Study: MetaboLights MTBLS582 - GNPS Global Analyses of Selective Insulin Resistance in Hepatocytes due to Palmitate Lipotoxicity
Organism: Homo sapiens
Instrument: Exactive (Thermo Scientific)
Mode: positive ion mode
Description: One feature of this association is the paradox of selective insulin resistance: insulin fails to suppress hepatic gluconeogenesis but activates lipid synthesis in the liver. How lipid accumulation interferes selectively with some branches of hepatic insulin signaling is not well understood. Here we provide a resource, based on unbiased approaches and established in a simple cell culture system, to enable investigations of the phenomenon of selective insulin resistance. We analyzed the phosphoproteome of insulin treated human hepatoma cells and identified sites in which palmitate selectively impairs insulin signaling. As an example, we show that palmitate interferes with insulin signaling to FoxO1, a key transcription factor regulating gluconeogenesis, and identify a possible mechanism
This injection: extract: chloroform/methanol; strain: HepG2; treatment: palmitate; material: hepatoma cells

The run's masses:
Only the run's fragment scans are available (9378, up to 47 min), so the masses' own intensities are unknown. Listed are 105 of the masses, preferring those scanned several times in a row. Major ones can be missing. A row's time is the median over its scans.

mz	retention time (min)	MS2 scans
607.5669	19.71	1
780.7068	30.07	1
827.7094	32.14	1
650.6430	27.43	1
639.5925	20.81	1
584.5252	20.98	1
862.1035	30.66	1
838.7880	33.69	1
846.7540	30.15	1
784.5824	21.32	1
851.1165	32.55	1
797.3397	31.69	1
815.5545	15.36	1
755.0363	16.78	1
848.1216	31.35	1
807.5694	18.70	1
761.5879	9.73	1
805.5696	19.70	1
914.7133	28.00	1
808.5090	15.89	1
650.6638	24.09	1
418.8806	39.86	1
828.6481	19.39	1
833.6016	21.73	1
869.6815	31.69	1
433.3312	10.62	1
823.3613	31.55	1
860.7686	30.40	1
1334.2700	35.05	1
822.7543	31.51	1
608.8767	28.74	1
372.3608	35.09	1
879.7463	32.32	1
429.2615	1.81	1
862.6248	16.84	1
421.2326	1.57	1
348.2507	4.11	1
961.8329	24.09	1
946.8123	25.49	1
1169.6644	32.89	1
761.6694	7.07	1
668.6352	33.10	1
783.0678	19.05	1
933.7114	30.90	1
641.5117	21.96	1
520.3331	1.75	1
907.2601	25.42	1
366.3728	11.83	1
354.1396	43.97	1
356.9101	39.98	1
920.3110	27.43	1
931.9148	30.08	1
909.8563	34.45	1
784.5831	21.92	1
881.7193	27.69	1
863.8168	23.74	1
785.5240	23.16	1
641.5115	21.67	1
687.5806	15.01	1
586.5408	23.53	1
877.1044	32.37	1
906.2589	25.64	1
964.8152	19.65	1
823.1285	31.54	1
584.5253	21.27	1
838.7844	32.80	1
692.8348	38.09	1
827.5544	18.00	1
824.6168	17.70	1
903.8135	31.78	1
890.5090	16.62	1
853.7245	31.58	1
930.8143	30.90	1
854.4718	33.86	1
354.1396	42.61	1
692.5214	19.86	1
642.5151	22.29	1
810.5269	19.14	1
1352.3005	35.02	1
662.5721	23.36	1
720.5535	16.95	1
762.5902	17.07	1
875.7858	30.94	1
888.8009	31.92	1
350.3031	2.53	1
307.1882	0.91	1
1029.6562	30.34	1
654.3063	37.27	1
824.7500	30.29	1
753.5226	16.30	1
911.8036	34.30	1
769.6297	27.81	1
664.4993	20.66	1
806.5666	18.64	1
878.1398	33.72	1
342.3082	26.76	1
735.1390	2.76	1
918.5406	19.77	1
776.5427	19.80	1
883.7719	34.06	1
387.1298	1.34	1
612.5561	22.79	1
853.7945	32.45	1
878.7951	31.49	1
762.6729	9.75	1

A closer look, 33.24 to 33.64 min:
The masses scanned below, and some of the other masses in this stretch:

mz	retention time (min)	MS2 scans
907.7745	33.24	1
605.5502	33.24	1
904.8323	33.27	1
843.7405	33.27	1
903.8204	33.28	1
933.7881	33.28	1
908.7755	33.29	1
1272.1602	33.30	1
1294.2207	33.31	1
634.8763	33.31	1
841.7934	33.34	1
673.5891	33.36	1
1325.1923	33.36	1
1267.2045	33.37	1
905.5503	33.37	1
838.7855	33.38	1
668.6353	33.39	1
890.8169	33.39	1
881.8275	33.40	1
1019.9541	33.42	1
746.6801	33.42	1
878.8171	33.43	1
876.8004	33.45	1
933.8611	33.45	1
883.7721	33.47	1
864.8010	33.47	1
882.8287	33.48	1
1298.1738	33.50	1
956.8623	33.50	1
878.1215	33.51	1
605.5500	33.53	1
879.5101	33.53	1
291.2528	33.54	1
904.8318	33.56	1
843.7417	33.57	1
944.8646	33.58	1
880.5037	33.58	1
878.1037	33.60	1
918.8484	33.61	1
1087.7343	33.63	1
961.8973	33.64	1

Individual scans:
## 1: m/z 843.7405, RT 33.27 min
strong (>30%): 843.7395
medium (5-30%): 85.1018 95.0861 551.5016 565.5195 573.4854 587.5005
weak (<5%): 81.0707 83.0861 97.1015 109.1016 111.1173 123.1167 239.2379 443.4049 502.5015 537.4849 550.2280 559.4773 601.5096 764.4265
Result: By mass alone: 109.1016 C8H13+, 95.0861 C7H11+, 85.1018 C6H13+, 83.0861 C6H11+, 81.0707 C6H9+. No confident formula. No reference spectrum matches.

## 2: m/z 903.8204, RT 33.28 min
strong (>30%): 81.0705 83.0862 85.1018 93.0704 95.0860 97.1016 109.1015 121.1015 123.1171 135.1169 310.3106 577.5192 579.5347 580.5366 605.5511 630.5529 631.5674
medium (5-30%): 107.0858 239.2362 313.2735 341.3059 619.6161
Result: Composition C57H108NO6+; not identified further. Likely class: Glycerolipids. The selected precursor is its M+1 isotope peak.

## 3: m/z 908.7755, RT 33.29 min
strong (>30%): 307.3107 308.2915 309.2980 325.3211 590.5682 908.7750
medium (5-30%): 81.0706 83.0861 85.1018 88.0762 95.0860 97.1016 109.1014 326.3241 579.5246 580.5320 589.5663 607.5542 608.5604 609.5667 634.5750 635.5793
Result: By mass alone: 109.1014 C8H13+, 95.0860 C7H11+, 88.0762 C4H10NO+, 83.0861 C6H11+, 81.0706 C6H9+. No confident formula. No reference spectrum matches.

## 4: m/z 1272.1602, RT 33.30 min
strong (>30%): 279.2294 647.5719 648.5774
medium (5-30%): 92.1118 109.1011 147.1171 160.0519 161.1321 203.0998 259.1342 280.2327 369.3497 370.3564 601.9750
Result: Tentative composition C86H152NaO4+. Much of the strong signal is not assigned to this ion.

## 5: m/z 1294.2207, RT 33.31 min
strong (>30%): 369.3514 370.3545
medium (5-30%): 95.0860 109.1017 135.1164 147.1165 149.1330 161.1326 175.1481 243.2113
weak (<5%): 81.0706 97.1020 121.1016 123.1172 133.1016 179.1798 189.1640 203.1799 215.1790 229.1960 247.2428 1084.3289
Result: By mass alone: 161.1326 C12H17+, 149.1330 C11H17+, 109.1017 C8H13+, 95.0860 C7H11+. No confident formula. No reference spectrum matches.

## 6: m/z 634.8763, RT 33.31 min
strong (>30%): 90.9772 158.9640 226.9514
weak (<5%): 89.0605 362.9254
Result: Likely salt cluster ion.

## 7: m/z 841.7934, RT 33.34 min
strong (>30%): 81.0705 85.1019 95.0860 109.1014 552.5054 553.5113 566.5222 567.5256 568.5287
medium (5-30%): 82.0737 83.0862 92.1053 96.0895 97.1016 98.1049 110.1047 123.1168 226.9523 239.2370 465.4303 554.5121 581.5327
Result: By mass alone: 109.1014 C8H13+, 95.0860 C7H11+, 85.1019 C6H13+, 83.0862 C6H11+, 81.0705 C6H9+. No confident formula. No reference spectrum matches.

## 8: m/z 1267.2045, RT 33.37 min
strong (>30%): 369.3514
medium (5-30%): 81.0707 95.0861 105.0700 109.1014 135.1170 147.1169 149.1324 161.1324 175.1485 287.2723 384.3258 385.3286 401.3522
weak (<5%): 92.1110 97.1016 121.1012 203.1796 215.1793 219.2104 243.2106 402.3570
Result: Tentative composition C86H156NO4+. This ion alone may not settle the call.

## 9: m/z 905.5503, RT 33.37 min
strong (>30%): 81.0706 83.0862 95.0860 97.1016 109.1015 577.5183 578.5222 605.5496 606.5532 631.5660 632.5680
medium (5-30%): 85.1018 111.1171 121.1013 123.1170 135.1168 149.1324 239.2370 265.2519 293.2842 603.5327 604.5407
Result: By mass alone: 109.1015 C8H13+, 97.1016 C7H13+, 95.0860 C7H11+, 83.0862 C6H11+, 81.0706 C6H9+. No confident formula. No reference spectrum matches.

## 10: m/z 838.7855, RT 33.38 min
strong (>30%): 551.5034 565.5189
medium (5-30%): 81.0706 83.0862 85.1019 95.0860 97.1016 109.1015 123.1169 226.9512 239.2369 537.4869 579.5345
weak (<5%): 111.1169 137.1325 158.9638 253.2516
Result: triacylglycerol; TG 49:0; C52H100O6; [M+NH4]+.

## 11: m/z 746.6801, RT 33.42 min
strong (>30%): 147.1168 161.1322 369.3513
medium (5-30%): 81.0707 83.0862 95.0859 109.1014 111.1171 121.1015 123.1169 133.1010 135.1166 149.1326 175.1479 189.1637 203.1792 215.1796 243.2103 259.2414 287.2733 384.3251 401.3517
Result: Level 3: CE 24:4 | C51H84O2 | [M+NH4]+.

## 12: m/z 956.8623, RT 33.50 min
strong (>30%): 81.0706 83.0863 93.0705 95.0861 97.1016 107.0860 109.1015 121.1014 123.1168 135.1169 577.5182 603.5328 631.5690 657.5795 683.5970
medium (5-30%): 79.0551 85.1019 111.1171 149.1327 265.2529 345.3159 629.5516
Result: Fragments: 95.0861 C7H11+, 81.0706 C6H9+. Level 3: TG 58:4 | C61H110O6 | [M+NH4]+.

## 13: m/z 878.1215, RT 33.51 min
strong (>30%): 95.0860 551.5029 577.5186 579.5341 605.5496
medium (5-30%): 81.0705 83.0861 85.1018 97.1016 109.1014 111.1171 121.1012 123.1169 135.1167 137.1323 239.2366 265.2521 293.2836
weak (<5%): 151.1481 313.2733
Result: By mass alone: 109.1014 C8H13+, 95.0860 C7H11+, 85.1018 C6H13+, 83.0861 C6H11+, 81.0705 C6H9+. No confident formula. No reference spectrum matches.

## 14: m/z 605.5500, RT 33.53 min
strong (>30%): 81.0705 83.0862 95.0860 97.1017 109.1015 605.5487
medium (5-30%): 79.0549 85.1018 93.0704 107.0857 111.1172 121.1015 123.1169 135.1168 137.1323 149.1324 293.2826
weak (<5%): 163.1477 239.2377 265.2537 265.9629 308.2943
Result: Level 4: C39H73O4+.

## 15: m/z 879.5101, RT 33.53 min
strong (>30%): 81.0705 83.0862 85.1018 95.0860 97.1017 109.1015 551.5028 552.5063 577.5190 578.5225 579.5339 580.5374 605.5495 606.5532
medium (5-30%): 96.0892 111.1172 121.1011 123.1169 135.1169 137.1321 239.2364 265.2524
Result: By mass alone: 109.1015 C8H13+, 95.0860 C7H11+, 85.1018 C6H13+, 83.0862 C6H11+, 81.0705 C6H9+. No confident formula. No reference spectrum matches.

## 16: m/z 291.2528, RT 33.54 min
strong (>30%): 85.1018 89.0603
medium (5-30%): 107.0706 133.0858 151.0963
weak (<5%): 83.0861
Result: Fragment formulas: 151.0963 C6H15O4+, 107.0706 C4H11O3+, 85.1018 C6H13+, 83.0861 C6H11+. Ion C16H35O4+, likely [M+H]+ of C16H34O4; structure open. Likely class: Organooxygen compounds.

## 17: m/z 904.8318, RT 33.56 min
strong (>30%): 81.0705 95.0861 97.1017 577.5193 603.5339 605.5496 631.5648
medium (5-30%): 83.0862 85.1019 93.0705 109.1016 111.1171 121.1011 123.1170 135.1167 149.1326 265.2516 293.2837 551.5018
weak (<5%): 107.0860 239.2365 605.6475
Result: Lipid: TG 54:2 (C57H106O6, [M+NH4]+).

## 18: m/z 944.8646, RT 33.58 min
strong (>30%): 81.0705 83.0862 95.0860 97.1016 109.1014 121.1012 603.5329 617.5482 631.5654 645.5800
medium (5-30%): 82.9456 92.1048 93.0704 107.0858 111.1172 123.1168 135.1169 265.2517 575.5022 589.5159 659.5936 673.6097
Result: Level 3: TG 57:3 | C60H110O6 | [M+NH4]+.

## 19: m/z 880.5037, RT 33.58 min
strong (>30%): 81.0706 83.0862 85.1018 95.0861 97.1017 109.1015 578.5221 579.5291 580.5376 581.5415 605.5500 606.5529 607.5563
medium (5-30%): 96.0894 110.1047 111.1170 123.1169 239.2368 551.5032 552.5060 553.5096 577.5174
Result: By mass alone: 109.1015 C8H13+, 95.0861 C7H11+, 85.1018 C6H13+, 83.0862 C6H11+, 81.0706 C6H9+. No confident formula. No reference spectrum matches.

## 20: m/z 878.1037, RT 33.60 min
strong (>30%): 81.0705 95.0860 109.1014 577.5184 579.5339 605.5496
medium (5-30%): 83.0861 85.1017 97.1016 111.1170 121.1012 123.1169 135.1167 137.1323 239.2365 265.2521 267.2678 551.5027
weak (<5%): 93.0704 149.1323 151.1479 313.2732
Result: By mass alone: 109.1014 C8H13+, 97.1016 C7H13+, 95.0860 C7H11+, 83.0861 C6H11+, 81.0705 C6H9+. No confident formula. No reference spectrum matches.

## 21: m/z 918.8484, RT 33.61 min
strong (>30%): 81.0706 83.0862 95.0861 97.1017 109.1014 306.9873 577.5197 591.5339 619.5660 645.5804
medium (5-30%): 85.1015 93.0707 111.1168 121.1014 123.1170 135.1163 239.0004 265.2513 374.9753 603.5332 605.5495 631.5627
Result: triacylglycerol; TG 55:2; C58H108O6; [M+NH4]+.

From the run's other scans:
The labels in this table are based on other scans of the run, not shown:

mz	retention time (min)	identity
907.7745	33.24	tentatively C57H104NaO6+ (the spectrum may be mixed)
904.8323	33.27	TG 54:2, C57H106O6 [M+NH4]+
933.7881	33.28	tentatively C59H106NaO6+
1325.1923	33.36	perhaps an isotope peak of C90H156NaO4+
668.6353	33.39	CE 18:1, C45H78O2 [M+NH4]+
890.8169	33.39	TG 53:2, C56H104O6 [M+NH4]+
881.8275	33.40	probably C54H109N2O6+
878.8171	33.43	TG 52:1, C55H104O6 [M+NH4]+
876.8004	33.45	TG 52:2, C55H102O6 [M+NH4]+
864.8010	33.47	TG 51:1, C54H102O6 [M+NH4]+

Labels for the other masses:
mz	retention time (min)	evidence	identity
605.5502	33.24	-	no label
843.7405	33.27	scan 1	no label
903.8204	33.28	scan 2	perhaps an isotope peak of C57H108NO6+
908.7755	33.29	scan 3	no label
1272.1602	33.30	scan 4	tentatively C86H152NaO4+ (the spectrum may be mixed)
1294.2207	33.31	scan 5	no label
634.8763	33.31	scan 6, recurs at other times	probably a salt cluster ion (perhaps background, or a peak's tail)
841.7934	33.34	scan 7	no label
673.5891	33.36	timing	probably [M+Na]+ of the molecule that gives 668.6353 (CE 18:1)
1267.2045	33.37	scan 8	tentatively C86H156NO4+
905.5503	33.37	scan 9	no label
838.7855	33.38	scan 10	TG 49:0, C52H100O6 [M+NH4]+
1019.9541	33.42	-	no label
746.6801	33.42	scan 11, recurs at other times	CE 24:4, C51H84O2 [M+NH4]+ (perhaps background, or a peak's tail)
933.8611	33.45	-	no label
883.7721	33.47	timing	probably [M+Na]+ of the molecule that gives 878.8171 (TG 52:1)
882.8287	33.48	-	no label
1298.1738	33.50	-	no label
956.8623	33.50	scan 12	TG 58:4, C61H110O6 [M+NH4]+
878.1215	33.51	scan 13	no label
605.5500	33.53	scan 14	C39H73O4+
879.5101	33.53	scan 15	no label
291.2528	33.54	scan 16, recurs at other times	probably C16H34O4 [M+H]+ (perhaps background, or a peak's tail)
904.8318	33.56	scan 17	TG 54:2, C57H106O6 [M+NH4]+
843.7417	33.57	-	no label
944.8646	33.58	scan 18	TG 57:3, C60H110O6 [M+NH4]+
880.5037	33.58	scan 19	no label
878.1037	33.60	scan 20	no label
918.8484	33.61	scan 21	TG 55:2, C58H108O6 [M+NH4]+
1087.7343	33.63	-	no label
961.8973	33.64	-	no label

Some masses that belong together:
- At 33.39 min, 2 masses probably come from one molecule, CE 18:1 (C45H78O2): 668.6353 [M+NH4]+ and 673.5891 [M+Na]+.
- At 33.43 min, 2 masses probably come from one molecule, TG 52:1 (C55H104O6): 878.8171 [M+NH4]+ and 883.7721 [M+Na]+.